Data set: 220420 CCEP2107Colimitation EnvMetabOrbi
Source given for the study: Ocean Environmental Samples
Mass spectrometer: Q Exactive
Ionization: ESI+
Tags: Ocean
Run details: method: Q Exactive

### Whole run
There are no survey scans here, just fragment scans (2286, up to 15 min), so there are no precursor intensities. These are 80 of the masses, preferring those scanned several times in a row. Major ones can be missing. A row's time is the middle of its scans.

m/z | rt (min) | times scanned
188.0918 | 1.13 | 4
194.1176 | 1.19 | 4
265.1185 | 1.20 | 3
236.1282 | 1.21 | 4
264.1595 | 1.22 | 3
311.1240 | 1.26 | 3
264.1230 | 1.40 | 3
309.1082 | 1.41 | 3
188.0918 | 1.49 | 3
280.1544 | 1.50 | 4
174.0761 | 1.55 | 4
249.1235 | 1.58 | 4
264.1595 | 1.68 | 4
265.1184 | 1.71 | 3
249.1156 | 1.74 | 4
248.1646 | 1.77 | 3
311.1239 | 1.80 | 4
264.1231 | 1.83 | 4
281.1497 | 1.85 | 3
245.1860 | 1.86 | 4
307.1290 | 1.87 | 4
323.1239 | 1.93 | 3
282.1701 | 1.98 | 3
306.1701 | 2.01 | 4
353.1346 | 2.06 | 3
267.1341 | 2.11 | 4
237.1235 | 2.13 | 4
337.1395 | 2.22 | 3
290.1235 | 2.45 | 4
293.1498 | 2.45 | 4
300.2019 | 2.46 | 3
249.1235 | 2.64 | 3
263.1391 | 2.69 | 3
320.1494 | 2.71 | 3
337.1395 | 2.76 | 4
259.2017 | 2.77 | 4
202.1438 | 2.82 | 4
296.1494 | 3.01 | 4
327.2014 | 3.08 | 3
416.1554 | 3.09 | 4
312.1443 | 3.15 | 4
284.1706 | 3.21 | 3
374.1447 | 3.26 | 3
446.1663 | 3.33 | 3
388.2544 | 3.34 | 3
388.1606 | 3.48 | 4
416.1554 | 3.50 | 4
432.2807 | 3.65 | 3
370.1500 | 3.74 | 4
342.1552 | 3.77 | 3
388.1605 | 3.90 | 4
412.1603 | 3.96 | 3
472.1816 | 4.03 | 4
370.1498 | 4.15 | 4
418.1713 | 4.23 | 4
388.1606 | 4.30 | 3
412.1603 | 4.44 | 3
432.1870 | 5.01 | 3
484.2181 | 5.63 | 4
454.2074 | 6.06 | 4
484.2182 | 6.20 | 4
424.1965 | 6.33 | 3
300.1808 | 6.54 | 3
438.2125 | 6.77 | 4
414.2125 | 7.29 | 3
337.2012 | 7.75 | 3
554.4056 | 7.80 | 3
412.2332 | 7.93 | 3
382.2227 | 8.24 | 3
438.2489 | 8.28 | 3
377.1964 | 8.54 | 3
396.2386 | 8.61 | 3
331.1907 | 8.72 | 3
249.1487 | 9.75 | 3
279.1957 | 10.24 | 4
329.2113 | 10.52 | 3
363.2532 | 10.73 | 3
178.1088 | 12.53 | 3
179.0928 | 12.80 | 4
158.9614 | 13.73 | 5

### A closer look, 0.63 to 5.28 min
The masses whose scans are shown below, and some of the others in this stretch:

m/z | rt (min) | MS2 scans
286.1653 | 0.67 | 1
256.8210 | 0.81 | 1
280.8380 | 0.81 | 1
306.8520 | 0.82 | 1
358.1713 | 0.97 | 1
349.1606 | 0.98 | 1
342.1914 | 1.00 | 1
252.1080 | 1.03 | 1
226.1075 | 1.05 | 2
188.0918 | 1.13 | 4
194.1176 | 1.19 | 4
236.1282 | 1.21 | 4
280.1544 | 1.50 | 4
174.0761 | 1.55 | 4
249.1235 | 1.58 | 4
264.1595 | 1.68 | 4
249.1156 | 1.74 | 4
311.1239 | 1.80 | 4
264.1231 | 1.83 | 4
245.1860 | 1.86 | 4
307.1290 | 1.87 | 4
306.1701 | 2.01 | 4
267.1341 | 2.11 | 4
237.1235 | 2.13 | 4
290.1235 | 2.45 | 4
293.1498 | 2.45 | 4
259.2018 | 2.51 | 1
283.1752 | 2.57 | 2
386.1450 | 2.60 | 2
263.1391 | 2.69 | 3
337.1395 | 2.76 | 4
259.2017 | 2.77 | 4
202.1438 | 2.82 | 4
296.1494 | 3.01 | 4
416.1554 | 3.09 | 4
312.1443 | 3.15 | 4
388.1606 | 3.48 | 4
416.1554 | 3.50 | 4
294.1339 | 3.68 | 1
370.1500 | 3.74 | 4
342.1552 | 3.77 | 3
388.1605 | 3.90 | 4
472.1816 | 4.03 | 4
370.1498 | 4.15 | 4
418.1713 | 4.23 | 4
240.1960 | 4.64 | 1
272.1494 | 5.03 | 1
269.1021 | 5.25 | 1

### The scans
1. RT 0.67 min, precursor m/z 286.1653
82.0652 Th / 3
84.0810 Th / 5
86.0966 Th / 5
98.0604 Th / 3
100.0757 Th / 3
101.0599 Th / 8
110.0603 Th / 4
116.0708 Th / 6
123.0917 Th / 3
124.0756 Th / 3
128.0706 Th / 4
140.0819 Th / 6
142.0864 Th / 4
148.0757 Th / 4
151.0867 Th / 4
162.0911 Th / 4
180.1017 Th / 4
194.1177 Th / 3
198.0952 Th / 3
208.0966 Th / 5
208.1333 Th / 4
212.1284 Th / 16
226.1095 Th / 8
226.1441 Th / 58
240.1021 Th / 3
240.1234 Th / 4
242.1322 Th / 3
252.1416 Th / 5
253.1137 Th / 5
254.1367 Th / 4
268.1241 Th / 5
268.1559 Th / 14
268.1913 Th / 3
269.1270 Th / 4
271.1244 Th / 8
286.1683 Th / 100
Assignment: Losses from the precursor: H2O to 268.1559, C2H4O2 to 226.1441. Candidate ion formulas, none certain: C14H24NO5+ 0.85. If right, neutral C14H23NO5, [M+H]+. Assuming C14H24NO5+: fragments: 240.1234 C12H18NO4+, 226.1441 C12H20NO3+, 212.1284 C11H18NO3+, 208.1333 C12H18NO2+, 208.0966 C11H14NO3+, 194.1177 C11H16NO2+, 180.1017 C10H14NO2+, 148.0757 C9H10NO+, 142.0864 C7H12NO2+, 128.0706 C6H10NO2+, 124.0756 C7H10NO+, 116.0708 C5H10NO2+, 110.0603 C6H8NO+, 101.0599 C5H9O2+, 100.0757 C5H10NO+, 98.0604 C5H8NO+, 86.0966 C5H12N+, 84.0810 C5H10N+, 82.0652 C5H8N+.

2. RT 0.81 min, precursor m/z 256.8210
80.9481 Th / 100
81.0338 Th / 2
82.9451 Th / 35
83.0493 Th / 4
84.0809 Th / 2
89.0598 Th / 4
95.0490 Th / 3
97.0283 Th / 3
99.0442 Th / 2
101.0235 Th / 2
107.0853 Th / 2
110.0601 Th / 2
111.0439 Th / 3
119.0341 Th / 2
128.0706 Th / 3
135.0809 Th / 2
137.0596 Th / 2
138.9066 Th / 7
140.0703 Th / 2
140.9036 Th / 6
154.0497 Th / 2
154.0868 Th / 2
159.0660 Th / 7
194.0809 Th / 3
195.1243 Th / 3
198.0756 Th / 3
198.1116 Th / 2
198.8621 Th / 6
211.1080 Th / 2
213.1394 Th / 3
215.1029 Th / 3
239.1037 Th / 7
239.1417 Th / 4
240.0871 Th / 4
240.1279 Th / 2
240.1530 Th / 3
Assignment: Reads as inorganic or metal-containing ion.

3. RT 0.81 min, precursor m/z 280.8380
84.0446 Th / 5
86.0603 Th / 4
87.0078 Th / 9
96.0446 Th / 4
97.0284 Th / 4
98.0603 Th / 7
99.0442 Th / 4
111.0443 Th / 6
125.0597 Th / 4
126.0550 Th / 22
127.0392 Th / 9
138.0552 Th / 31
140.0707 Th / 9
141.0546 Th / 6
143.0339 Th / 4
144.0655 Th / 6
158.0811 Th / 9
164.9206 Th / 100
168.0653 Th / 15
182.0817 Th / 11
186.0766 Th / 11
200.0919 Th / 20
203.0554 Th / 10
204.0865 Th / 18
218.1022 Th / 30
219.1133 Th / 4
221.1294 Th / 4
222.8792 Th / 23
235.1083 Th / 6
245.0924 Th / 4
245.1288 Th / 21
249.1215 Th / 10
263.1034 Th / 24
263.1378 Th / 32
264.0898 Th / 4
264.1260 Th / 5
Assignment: Reads as inorganic or metal-containing ion. This scan alone may not settle the call.

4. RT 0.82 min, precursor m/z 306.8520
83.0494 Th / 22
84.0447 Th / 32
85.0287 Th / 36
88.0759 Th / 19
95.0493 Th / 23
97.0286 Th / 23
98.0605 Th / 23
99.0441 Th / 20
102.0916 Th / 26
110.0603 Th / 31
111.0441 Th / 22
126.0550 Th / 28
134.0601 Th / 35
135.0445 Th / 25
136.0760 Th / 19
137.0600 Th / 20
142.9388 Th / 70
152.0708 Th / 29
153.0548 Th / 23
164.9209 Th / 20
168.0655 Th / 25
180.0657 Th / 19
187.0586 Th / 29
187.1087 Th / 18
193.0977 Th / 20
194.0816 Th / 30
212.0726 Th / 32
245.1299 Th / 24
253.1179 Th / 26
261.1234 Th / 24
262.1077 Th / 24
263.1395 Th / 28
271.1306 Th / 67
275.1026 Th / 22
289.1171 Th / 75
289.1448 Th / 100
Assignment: Reads as inorganic or metal-containing ion. This scan alone may not settle the call.

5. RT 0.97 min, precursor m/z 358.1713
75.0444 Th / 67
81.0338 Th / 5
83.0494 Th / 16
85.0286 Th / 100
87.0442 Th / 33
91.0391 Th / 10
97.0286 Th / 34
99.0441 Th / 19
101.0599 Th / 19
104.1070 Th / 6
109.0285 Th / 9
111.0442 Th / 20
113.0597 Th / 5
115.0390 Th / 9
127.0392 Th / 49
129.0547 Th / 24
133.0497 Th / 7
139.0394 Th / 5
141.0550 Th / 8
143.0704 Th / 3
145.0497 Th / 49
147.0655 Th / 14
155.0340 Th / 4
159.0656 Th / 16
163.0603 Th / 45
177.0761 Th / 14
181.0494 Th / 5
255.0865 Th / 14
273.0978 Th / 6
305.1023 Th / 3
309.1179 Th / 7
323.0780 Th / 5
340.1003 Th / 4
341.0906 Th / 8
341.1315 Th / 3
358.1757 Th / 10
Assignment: Likely formula C13H24O10 ([M+NH4]+, ion C13H28NO10+). Likely class: Organooxygen compounds.
Fragment ions:
m/z 75.0444 C3H7O2+
m/z 81.0338 C5H5O+
m/z 83.0494 C5H7O+
m/z 85.0286 C4H5O2+
m/z 87.0442 C4H7O2+
m/z 91.0391 C3H7O3+
m/z 97.0286 C5H5O2+
m/z 99.0441 C5H7O2+
m/z 101.0599 C5H9O2+
m/z 109.0285 C6H5O2+
m/z 111.0442 C6H7O2+
m/z 113.0597 C6H9O2+
m/z 115.0390 C5H7O3+
m/z 127.0392 C6H7O3+
m/z 129.0547 C6H9O3+
m/z 133.0497 C5H9O4+
m/z 139.0394 C7H7O3+
m/z 141.0550 C7H9O3+
m/z 145.0497 C6H9O4+
m/z 147.0655 C6H11O4+
m/z 159.0656 C7H11O4+
m/z 163.0603 C6H11O5+ (C7H17NO5 lost)
m/z 177.0761 C7H13O5+ (C6H15NO5 lost)
m/z 181.0494 C9H9O4+
m/z 255.0865 C12H15O6+
m/z 273.0978 C12H17O7+
m/z 309.1179 C12H21O9+

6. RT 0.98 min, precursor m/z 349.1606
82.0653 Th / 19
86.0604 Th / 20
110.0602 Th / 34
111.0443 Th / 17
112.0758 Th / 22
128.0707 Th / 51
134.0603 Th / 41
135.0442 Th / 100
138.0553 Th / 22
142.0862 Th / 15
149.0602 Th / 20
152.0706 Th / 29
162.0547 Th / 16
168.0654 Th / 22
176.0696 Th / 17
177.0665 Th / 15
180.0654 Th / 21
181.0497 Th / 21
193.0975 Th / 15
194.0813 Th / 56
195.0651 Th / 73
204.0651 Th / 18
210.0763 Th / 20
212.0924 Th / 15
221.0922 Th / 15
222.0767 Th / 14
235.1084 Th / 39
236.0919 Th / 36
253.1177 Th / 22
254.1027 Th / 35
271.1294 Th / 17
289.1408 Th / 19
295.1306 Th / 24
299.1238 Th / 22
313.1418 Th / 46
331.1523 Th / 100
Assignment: Likely formula C14H24N2O8 ([M+H]+, ion C14H25N2O8+).
Fragment ions:
m/z 82.0653 C5H8N+
m/z 86.0604 C4H8NO+
m/z 110.0602 C6H8NO+
m/z 111.0443 C6H7O2+
m/z 112.0758 C6H10NO+
m/z 128.0707 C6H10NO2+
m/z 134.0603 C8H8NO+
m/z 135.0442 C8H7O2+
m/z 138.0553 C7H8NO2+
m/z 142.0862 C7H12NO2+
m/z 149.0602 C9H9O2+
m/z 152.0706 C8H10NO2+ (C6H15NO6 lost)
m/z 162.0547 C9H8NO2+
m/z 168.0654 C8H10NO3+ (C6H15NO5 lost)
m/z 177.0665 C9H9N2O2+
m/z 180.0654 C9H10NO3+
m/z 181.0497 C9H9O4+
m/z 204.0651 C11H10NO3+
m/z 212.0924 C10H14NO4+ (C4H11NO4 lost)
m/z 221.0922 C11H13N2O3+
m/z 222.0767 C11H12NO4+
m/z 235.1084 C12H15N2O3+
m/z 236.0919 C12H14NO4+
m/z 253.1177 C12H17N2O4+
m/z 254.1027 C12H16NO5+
m/z 271.1294 C12H19N2O5+ (C2H6O3 lost)
m/z 299.1238 C13H19N2O6+

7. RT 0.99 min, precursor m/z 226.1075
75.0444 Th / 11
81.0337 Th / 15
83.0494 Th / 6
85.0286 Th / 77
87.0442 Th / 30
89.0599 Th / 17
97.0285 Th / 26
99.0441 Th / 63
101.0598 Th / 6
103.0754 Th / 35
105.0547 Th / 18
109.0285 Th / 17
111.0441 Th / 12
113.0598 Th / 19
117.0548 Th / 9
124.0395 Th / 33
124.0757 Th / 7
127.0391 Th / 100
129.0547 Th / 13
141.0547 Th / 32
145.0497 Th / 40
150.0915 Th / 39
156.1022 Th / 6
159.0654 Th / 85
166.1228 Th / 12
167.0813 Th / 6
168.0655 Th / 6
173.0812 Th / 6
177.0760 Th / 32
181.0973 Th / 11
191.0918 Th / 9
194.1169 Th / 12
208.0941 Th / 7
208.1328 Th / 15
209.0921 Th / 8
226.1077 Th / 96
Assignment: Formula C11H15NO4 ([M+H]+), rings plus double bonds: 5. No structure assigned.
Fragment ions:
m/z 75.0444 C3H7O2+ (C8H9NO2 lost)
m/z 81.0337 C5H5O+ (C6H11NO3 lost)
m/z 83.0494 C5H7O+ (C6H9NO3 lost)
m/z 85.0286 C4H5O2+ (C7H11NO2 lost)
m/z 87.0442 C4H7O2+ (C7H9NO2 lost)
m/z 89.0599 C4H9O2+ (C7H7NO2 lost)
m/z 97.0285 C5H5O2+ (C6H11NO2 lost)
m/z 99.0441 C5H7O2+ (C6H9NO2 lost)
m/z 101.0598 C5H9O2+ (C6H7NO2 lost)
m/z 103.0754 C5H11O2+ (C6H5NO2 lost)
m/z 105.0547 C4H9O3+ (C7H7NO lost)
m/z 109.0285 C6H5O2+ (C5H11NO2 lost)
m/z 111.0441 C6H7O2+ (C5H9NO2 lost)
m/z 113.0598 C6H9O2+ (C5H7NO2 lost)
m/z 117.0548 C5H9O3+ (C6H7NO lost)
m/z 124.0395 C6H6NO2+ (C5H10O2 lost)
m/z 124.0757 C7H10NO+ (C4H6O3 lost)
m/z 127.0391 C6H7O3+ (C5H9NO lost)
m/z 129.0547 C6H9O3+ (C5H7NO lost)
m/z 141.0547 C7H9O3+ (C4H7NO lost)
m/z 145.0497 C6H9O4+ (C5H7N lost)
m/z 150.0915 C9H12NO+ (C2H4O3 lost)
m/z 156.1022 C8H14NO2+ (C3H2O2 lost)
m/z 159.0654 C7H11O4+ (C4H5N lost)
m/z 168.0655 C8H10NO3+ (C3H6O lost)
m/z 173.0812 C8H13O4+ (C3H3N lost)
m/z 226.1077 C11H16NO4+ precursor

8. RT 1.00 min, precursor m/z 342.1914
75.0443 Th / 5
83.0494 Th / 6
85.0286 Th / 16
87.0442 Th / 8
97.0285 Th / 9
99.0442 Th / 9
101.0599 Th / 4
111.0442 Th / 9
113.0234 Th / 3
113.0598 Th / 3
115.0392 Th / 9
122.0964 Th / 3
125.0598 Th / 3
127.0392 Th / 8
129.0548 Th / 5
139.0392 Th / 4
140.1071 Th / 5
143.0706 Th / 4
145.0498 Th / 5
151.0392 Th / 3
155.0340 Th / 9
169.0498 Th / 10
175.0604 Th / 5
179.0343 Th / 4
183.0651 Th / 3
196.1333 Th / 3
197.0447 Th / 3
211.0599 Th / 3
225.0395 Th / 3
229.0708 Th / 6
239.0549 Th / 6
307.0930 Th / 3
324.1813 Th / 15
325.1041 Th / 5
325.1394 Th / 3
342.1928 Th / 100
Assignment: The ion is C17H28NO6+.
Fragment ions:
m/z 75.0443 C3H7O2+
m/z 83.0494 C5H7O+
m/z 85.0286 C4H5O2+
m/z 87.0442 C4H7O2+
m/z 97.0285 C5H5O2+
m/z 99.0442 C5H7O2+
m/z 101.0599 C5H9O2+
m/z 111.0442 C6H7O2+
m/z 113.0234 C5H5O3+
m/z 113.0598 C6H9O2+
m/z 115.0392 C5H7O3+
m/z 122.0964 C8H12N+
m/z 125.0598 C7H9O2+
m/z 127.0392 C6H7O3+
m/z 129.0548 C6H9O3+
m/z 139.0392 C7H7O3+
m/z 140.1071 C8H14NO+
m/z 143.0706 C7H11O3+ (C10H17NO3 lost)
m/z 145.0498 C6H9O4+ (C11H19NO2 lost)
m/z 151.0392 C8H7O3+ (C9H21NO3 lost)
m/z 155.0340 C7H7O4+ (C10H21NO2 lost)
m/z 169.0498 C8H9O4+ (C9H19NO2 lost)
m/z 175.0604 C7H11O5+ (C10H17NO lost)
m/z 179.0343 C9H7O4+
m/z 183.0651 C9H11O4+ (C8H17NO2 lost)
m/z 196.1333 C11H18NO2+ (C6H10O4 lost)
m/z 197.0447 C9H9O5+ (C8H19NO lost)
m/z 211.0599 C10H11O5+ (C7H17NO lost)
m/z 229.0708 C10H13O6+ (C7H15N lost)
m/z 324.1813 C17H26NO5+ (H2O lost)
m/z 342.1928 C17H28NO6+ precursor

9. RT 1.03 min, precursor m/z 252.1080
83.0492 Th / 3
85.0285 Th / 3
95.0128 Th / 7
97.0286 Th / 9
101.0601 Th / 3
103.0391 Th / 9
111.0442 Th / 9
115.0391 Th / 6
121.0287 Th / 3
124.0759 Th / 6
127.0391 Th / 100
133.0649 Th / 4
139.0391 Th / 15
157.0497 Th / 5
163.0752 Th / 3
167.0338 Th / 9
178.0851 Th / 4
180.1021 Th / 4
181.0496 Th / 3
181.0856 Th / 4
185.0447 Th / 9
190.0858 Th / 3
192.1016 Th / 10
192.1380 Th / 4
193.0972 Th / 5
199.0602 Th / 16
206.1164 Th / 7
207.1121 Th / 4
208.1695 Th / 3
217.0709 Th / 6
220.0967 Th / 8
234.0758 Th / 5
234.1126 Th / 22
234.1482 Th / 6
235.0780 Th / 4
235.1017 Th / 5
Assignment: Likely formula C9H14O7 ([M+NH4]+, ion C9H18NO7+).
Fragment ions:
m/z 95.0128 C5H3O2+
m/z 97.0286 C5H5O2+
m/z 103.0391 C4H7O3+ (C5H11NO4 lost)
m/z 111.0442 C6H7O2+
m/z 115.0391 C5H7O3+ (C4H11NO4 lost)
m/z 127.0391 C6H7O3+
m/z 139.0391 C7H7O3+
m/z 157.0497 C7H9O4+
m/z 167.0338 C8H7O4+
m/z 185.0447 C8H9O5+
m/z 199.0602 C9H11O5+ (2 H2O + NH3 lost)
m/z 217.0709 C9H13O6+ (H2O + NH3 lost)

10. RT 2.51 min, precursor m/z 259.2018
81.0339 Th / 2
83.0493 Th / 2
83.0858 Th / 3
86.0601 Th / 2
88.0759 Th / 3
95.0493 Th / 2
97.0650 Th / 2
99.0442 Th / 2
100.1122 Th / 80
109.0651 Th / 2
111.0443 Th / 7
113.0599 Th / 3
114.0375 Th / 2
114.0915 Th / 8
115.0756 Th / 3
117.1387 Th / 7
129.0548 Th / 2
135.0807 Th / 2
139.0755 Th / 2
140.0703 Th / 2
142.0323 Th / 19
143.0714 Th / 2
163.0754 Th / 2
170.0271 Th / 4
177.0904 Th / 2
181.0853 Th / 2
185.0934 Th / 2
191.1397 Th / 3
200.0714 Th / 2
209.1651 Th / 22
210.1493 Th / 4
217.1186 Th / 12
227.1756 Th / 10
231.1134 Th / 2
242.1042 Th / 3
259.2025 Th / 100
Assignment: [M+H]+ of C13H26N2O3; a weak lead is 7-(6-aminohexylamino)-7-oxoheptanoic acid, NCCCCCCNC(=O)CCCCCC(=O)O or something close to it. Likely class: Fatty Acyls.
Ranked candidates for C13H26N2O3 [M+H]+:
7-(6-aminohexylamino)-7-oxoheptanoic acid, NCCCCCCNC(=O)CCCCCC(=O)O (0.16)
something else (0.84)
Fragment ions:
m/z 100.1122 C6H14N+ (C7H13NO3 lost)
m/z 111.0443 C6H7O2+
m/z 114.0915 C6H12NO+ (C7H15NO2 lost)
m/z 117.1387 C6H17N2+ (C7H10O3 lost)
m/z 191.1397 C8H19N2O3+ (C5H8 lost)
m/z 209.1651 C12H21N2O+
m/z 210.1493 C12H20NO2+
m/z 227.1756 C12H23N2O2+ (CH4O lost)
m/z 259.2025 C13H27N2O3+ precursor

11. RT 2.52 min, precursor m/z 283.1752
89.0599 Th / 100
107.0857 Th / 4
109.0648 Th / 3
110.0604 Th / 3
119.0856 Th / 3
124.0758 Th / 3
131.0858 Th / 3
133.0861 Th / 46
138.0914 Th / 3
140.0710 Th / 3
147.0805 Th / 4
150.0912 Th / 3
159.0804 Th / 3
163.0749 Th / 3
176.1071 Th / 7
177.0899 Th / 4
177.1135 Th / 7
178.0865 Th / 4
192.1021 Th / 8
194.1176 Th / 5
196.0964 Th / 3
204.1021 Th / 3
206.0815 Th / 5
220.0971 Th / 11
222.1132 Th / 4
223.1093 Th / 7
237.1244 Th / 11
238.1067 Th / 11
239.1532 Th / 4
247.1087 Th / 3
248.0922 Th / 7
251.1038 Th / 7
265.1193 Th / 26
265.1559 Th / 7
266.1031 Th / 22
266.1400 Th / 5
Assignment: By mass alone: 89.0599 C4H9O2+. Possible markers: 89.0599 (polyethylene glycol unit). Candidate ion formulas, none certain: C12H27O7+ 0.09. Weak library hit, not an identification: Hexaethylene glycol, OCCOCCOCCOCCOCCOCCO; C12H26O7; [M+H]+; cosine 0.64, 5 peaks.

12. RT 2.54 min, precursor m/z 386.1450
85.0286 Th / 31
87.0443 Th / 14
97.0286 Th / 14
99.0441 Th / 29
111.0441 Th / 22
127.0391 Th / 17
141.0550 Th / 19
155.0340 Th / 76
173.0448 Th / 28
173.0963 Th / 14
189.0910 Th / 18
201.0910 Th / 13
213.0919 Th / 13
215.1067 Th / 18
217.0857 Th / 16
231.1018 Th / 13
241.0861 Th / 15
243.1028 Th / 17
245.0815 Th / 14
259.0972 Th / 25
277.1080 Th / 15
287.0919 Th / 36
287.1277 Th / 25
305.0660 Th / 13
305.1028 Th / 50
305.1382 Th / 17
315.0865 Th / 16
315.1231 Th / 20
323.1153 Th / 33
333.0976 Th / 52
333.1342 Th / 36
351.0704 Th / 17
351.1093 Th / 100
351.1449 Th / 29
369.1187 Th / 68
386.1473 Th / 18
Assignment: Likely formula C17H20O9 ([M+NH4]+, ion C17H24NO9+).
Fragment ions:
m/z 85.0286 C4H5O2+
m/z 87.0443 C4H7O2+
m/z 97.0286 C5H5O2+
m/z 99.0441 C5H7O2+
m/z 111.0441 C6H7O2+
m/z 127.0391 C6H7O3+
m/z 141.0550 C7H9O3+
m/z 155.0340 C7H7O4+
m/z 173.0448 C7H9O5+
m/z 173.0963 C12H13O+
m/z 189.0910 C12H13O2+ (C5H11NO7 lost)
m/z 201.0910 C13H13O2+ (C4H11NO7 lost)
m/z 213.0919 C14H13O2+
m/z 215.1067 C14H15O2+ (C3H9NO7 lost)
m/z 217.0857 C13H13O3+ (C4H11NO6 lost)
m/z 231.1018 C14H15O3+ (C3H9NO6 lost)
m/z 241.0861 C15H13O3+
m/z 243.1028 C15H15O3+
m/z 245.0815 C14H13O4+
m/z 259.0972 C15H15O4+
m/z 277.1080 C15H17O5+ (C2H7NO4 lost)
m/z 287.0919 C16H15O5+
m/z 305.0660 C15H13O7+
m/z 305.1028 C16H17O6+
m/z 315.0865 C17H15O6+
m/z 333.0976 C17H17O7+ (2 H2O + NH3 lost)
m/z 369.1187 C17H21O9+ (NH3 lost)
m/z 386.1473 C17H24NO9+ precursor

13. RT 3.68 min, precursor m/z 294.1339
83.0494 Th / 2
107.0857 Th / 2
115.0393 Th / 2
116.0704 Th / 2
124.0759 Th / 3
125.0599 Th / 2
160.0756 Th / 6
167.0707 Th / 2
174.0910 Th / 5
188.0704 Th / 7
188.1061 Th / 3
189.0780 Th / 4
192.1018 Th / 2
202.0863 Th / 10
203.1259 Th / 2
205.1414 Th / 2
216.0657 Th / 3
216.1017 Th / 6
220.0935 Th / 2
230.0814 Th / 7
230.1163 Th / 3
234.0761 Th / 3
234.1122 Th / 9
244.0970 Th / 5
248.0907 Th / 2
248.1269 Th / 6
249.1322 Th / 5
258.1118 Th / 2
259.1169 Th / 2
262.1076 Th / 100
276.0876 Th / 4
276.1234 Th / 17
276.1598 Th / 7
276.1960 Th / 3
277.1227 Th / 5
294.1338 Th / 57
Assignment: Likely formula C15H19NO5 ([M+H]+, ion C15H20NO5+).
Fragment ions:
m/z 160.0756 C10H10NO+ (C5H10O4 lost)
m/z 174.0910 C11H12NO+ (C4H8O4 lost)
m/z 188.0704 C11H10NO2+ (C4H10O3 lost)
m/z 202.0863 C12H12NO2+ (C3H8O3 lost)
m/z 216.1017 C13H14NO2+ (C2H6O3 lost)
m/z 230.0814 C13H12NO3+
m/z 234.1122 C13H16NO3+ (C2H4O2 lost)
m/z 244.0970 C14H14NO3+
m/z 262.1076 C14H16NO4+ (CH4O lost)
m/z 276.1234 C15H18NO4+ (H2O lost)
m/z 294.1338 C15H20NO5+ precursor

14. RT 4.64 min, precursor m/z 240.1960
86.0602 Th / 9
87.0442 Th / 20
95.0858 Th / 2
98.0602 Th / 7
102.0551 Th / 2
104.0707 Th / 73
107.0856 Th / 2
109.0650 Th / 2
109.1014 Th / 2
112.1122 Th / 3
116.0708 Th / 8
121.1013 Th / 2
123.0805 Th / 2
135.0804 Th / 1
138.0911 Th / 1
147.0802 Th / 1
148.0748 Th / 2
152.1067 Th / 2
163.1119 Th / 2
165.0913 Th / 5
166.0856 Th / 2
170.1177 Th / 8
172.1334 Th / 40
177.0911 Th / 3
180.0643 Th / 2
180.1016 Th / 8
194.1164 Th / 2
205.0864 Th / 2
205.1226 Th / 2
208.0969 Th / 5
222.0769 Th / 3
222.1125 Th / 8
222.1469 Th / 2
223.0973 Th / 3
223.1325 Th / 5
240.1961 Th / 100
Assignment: Likely formula C14H25NO2 ([M+H]+, ion C14H26NO2+).
Ranked candidates for C14H25NO2 [M+H]+:
CC(C)=CCN(CC=C(C)C)CCCC(=O)O (in silico) (0.11)
something else (0.89)
Fragment ions:
m/z 86.0602 C4H8NO+ (C10H18O lost)
m/z 87.0442 C4H7O2+ (C10H19N lost)
m/z 98.0602 C5H8NO+ (C9H18O lost)
m/z 104.0707 C4H10NO2+ (C10H16 lost)
m/z 116.0708 C5H10NO2+ (C9H16 lost)
m/z 170.1177 C9H16NO2+ (C5H10 lost)
m/z 172.1334 C9H18NO2+ (C5H8 lost)
m/z 240.1961 C14H26NO2+ precursor

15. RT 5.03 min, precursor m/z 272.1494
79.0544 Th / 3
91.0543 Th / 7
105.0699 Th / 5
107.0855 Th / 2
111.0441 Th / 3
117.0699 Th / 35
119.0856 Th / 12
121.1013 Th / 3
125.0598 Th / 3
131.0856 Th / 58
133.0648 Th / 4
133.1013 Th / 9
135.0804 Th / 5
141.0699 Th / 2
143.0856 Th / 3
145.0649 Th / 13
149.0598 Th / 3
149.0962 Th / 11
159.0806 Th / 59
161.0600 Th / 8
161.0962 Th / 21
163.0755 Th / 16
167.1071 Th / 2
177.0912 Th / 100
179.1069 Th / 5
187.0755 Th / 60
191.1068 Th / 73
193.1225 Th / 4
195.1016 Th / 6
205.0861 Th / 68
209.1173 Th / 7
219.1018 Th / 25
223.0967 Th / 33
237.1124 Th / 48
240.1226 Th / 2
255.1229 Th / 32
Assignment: Likely formula C13H18O5 ([M+NH4]+, ion C13H22NO5+).
Fragment ions:
m/z 91.0543 C7H7+ (C6H15NO5 lost)
m/z 105.0699 C8H9+ (C5H13NO5 lost)
m/z 117.0699 C9H9+
m/z 119.0856 C9H11+ (C4H11NO5 lost)
m/z 131.0856 C10H11+
m/z 133.0648 C9H9O+
m/z 135.0804 C9H11O+ (C4H11NO4 lost)
m/z 145.0649 C10H9O+
m/z 149.0962 C10H13O+ (C3H9NO4 lost)
m/z 159.0806 C11H11O+
m/z 161.0600 C10H9O2+
m/z 161.0962 C11H13O+
m/z 163.0755 C10H11O2+
m/z 177.0912 C11H13O2+
m/z 179.1069 C11H15O2+ (C2H7NO3 lost)
m/z 187.0755 C12H11O2+
m/z 191.1068 C12H15O2+
m/z 193.1225 C12H17O2+ (CH5NO3 lost)
m/z 195.1016 C11H15O3+ (C2H7NO2 lost)
m/z 205.0861 C12H13O3+
m/z 209.1173 C12H17O3+ (CH5NO2 lost)
m/z 219.1018 C13H15O3+ (2 H2O + NH3 lost)
m/z 223.0967 C12H15O4+
m/z 237.1124 C13H17O4+ (H2O + NH3 lost)
m/z 255.1229 C13H19O5+ (NH3 lost)

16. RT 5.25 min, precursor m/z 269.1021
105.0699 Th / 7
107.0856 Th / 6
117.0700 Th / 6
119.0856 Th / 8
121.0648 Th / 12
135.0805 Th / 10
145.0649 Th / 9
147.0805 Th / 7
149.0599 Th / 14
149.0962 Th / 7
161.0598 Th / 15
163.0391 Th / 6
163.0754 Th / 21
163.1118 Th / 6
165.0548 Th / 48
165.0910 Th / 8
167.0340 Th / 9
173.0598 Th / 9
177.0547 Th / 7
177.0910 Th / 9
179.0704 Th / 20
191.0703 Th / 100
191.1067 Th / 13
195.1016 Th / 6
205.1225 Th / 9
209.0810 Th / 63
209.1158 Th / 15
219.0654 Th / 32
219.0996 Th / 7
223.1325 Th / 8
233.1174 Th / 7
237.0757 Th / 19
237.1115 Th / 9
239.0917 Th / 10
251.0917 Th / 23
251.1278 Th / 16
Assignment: Likely formula C13H16O6 ([M+H]+, ion C13H17O6+).
Fragment ions:
m/z 105.0699 C8H9+ (C5H8O6 lost)
m/z 107.0856 C8H11+ (C5H6O6 lost)
m/z 117.0700 C9H9+ (C4H8O6 lost)
m/z 119.0856 C9H11+ (C4H6O6 lost)
m/z 121.0648 C8H9O+ (C5H8O5 lost)
m/z 135.0805 C9H11O+ (C4H6O5 lost)
m/z 145.0649 C10H9O+ (C3H8O5 lost)
m/z 147.0805 C10H11O+ (C3H6O5 lost)
m/z 149.0599 C9H9O2+ (C4H8O4 lost)
m/z 149.0962 C10H13O+ (C3H4O5 lost)
m/z 161.0598 C10H9O2+ (C3H8O4 lost)
m/z 163.0391 C9H7O3+ (C4H10O3 lost)
m/z 163.0754 C10H11O2+ (C3H6O4 lost)
m/z 163.1118 C11H15O+ (C2H2O5 lost)
m/z 165.0548 C9H9O3+ (C4H8O3 lost)
m/z 165.0910 C10H13O2+ (C3H4O4 lost)
m/z 167.0340 C8H7O4+ (C5H10O2 lost)
m/z 173.0598 C11H9O2+
m/z 177.0547 C10H9O3+ (C3H8O3 lost)
m/z 177.0910 C11H13O2+ (C2H4O4 lost)
m/z 179.0704 C10H11O3+ (C3H6O3 lost)
m/z 191.0703 C11H11O3+ (C2H6O3 lost)
m/z 191.1067 C12H15O2+ (CH2O4 lost)
m/z 195.1016 C11H15O3+ (C2H2O3 lost)
m/z 209.0810 C11H13O4+ (C2H4O2 lost)
m/z 219.0654 C12H11O4+
m/z 237.0757 C12H13O5+ (CH4O lost)
m/z 239.0917 C12H15O5+ (CH2O lost)
m/z 251.0917 C13H15O5+ (H2O lost)

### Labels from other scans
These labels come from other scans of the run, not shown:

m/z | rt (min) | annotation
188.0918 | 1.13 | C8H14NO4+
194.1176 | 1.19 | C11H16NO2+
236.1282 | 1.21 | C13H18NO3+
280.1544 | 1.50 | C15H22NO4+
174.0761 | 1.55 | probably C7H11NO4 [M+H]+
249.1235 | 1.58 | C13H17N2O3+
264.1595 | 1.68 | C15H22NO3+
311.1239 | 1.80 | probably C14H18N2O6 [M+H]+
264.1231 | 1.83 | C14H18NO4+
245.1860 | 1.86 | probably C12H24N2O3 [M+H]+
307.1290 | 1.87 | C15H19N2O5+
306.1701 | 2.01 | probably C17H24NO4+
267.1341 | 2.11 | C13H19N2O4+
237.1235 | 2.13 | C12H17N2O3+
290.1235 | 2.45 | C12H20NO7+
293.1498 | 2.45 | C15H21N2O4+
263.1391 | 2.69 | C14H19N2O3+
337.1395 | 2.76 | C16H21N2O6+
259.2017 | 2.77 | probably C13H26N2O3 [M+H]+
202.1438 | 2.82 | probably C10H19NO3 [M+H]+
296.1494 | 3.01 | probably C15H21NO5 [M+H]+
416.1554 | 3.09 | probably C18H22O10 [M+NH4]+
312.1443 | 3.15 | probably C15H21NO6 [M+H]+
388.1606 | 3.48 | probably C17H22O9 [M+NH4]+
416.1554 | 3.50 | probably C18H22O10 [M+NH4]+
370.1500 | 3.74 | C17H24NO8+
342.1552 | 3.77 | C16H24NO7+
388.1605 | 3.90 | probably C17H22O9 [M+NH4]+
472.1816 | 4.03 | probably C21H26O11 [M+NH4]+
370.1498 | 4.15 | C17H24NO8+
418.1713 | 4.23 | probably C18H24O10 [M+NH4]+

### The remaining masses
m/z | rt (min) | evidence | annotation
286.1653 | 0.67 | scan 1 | not assigned
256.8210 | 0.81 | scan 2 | probably an inorganic or metal-containing ion
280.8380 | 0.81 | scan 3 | probably an inorganic or metal-containing ion
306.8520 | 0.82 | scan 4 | probably an inorganic or metal-containing ion
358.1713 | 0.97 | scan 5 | probably C13H24O10 [M+NH4]+
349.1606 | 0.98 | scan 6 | probably C14H24N2O8 [M+H]+
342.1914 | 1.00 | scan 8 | C17H28NO6+
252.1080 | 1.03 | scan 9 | probably C9H14O7 [M+NH4]+
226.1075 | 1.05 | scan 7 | probably C11H15NO4 [M+H]+
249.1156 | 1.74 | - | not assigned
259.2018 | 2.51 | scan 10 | tentatively 7-(6-aminohexylamino)-7-oxoheptanoic acid or an isomer, C13H26N2O3 [M+H]+, usually a lab contaminant
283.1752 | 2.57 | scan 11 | not assigned
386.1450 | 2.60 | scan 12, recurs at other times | probably C17H20O9 [M+NH4]+ (perhaps background, or a peak's tail)
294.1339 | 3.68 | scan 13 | probably C15H19NO5 [M+H]+
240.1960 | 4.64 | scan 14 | probably C14H25NO2 [M+H]+
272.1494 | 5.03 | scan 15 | probably C13H18O5 [M+NH4]+
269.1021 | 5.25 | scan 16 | probably C13H16O6 [M+H]+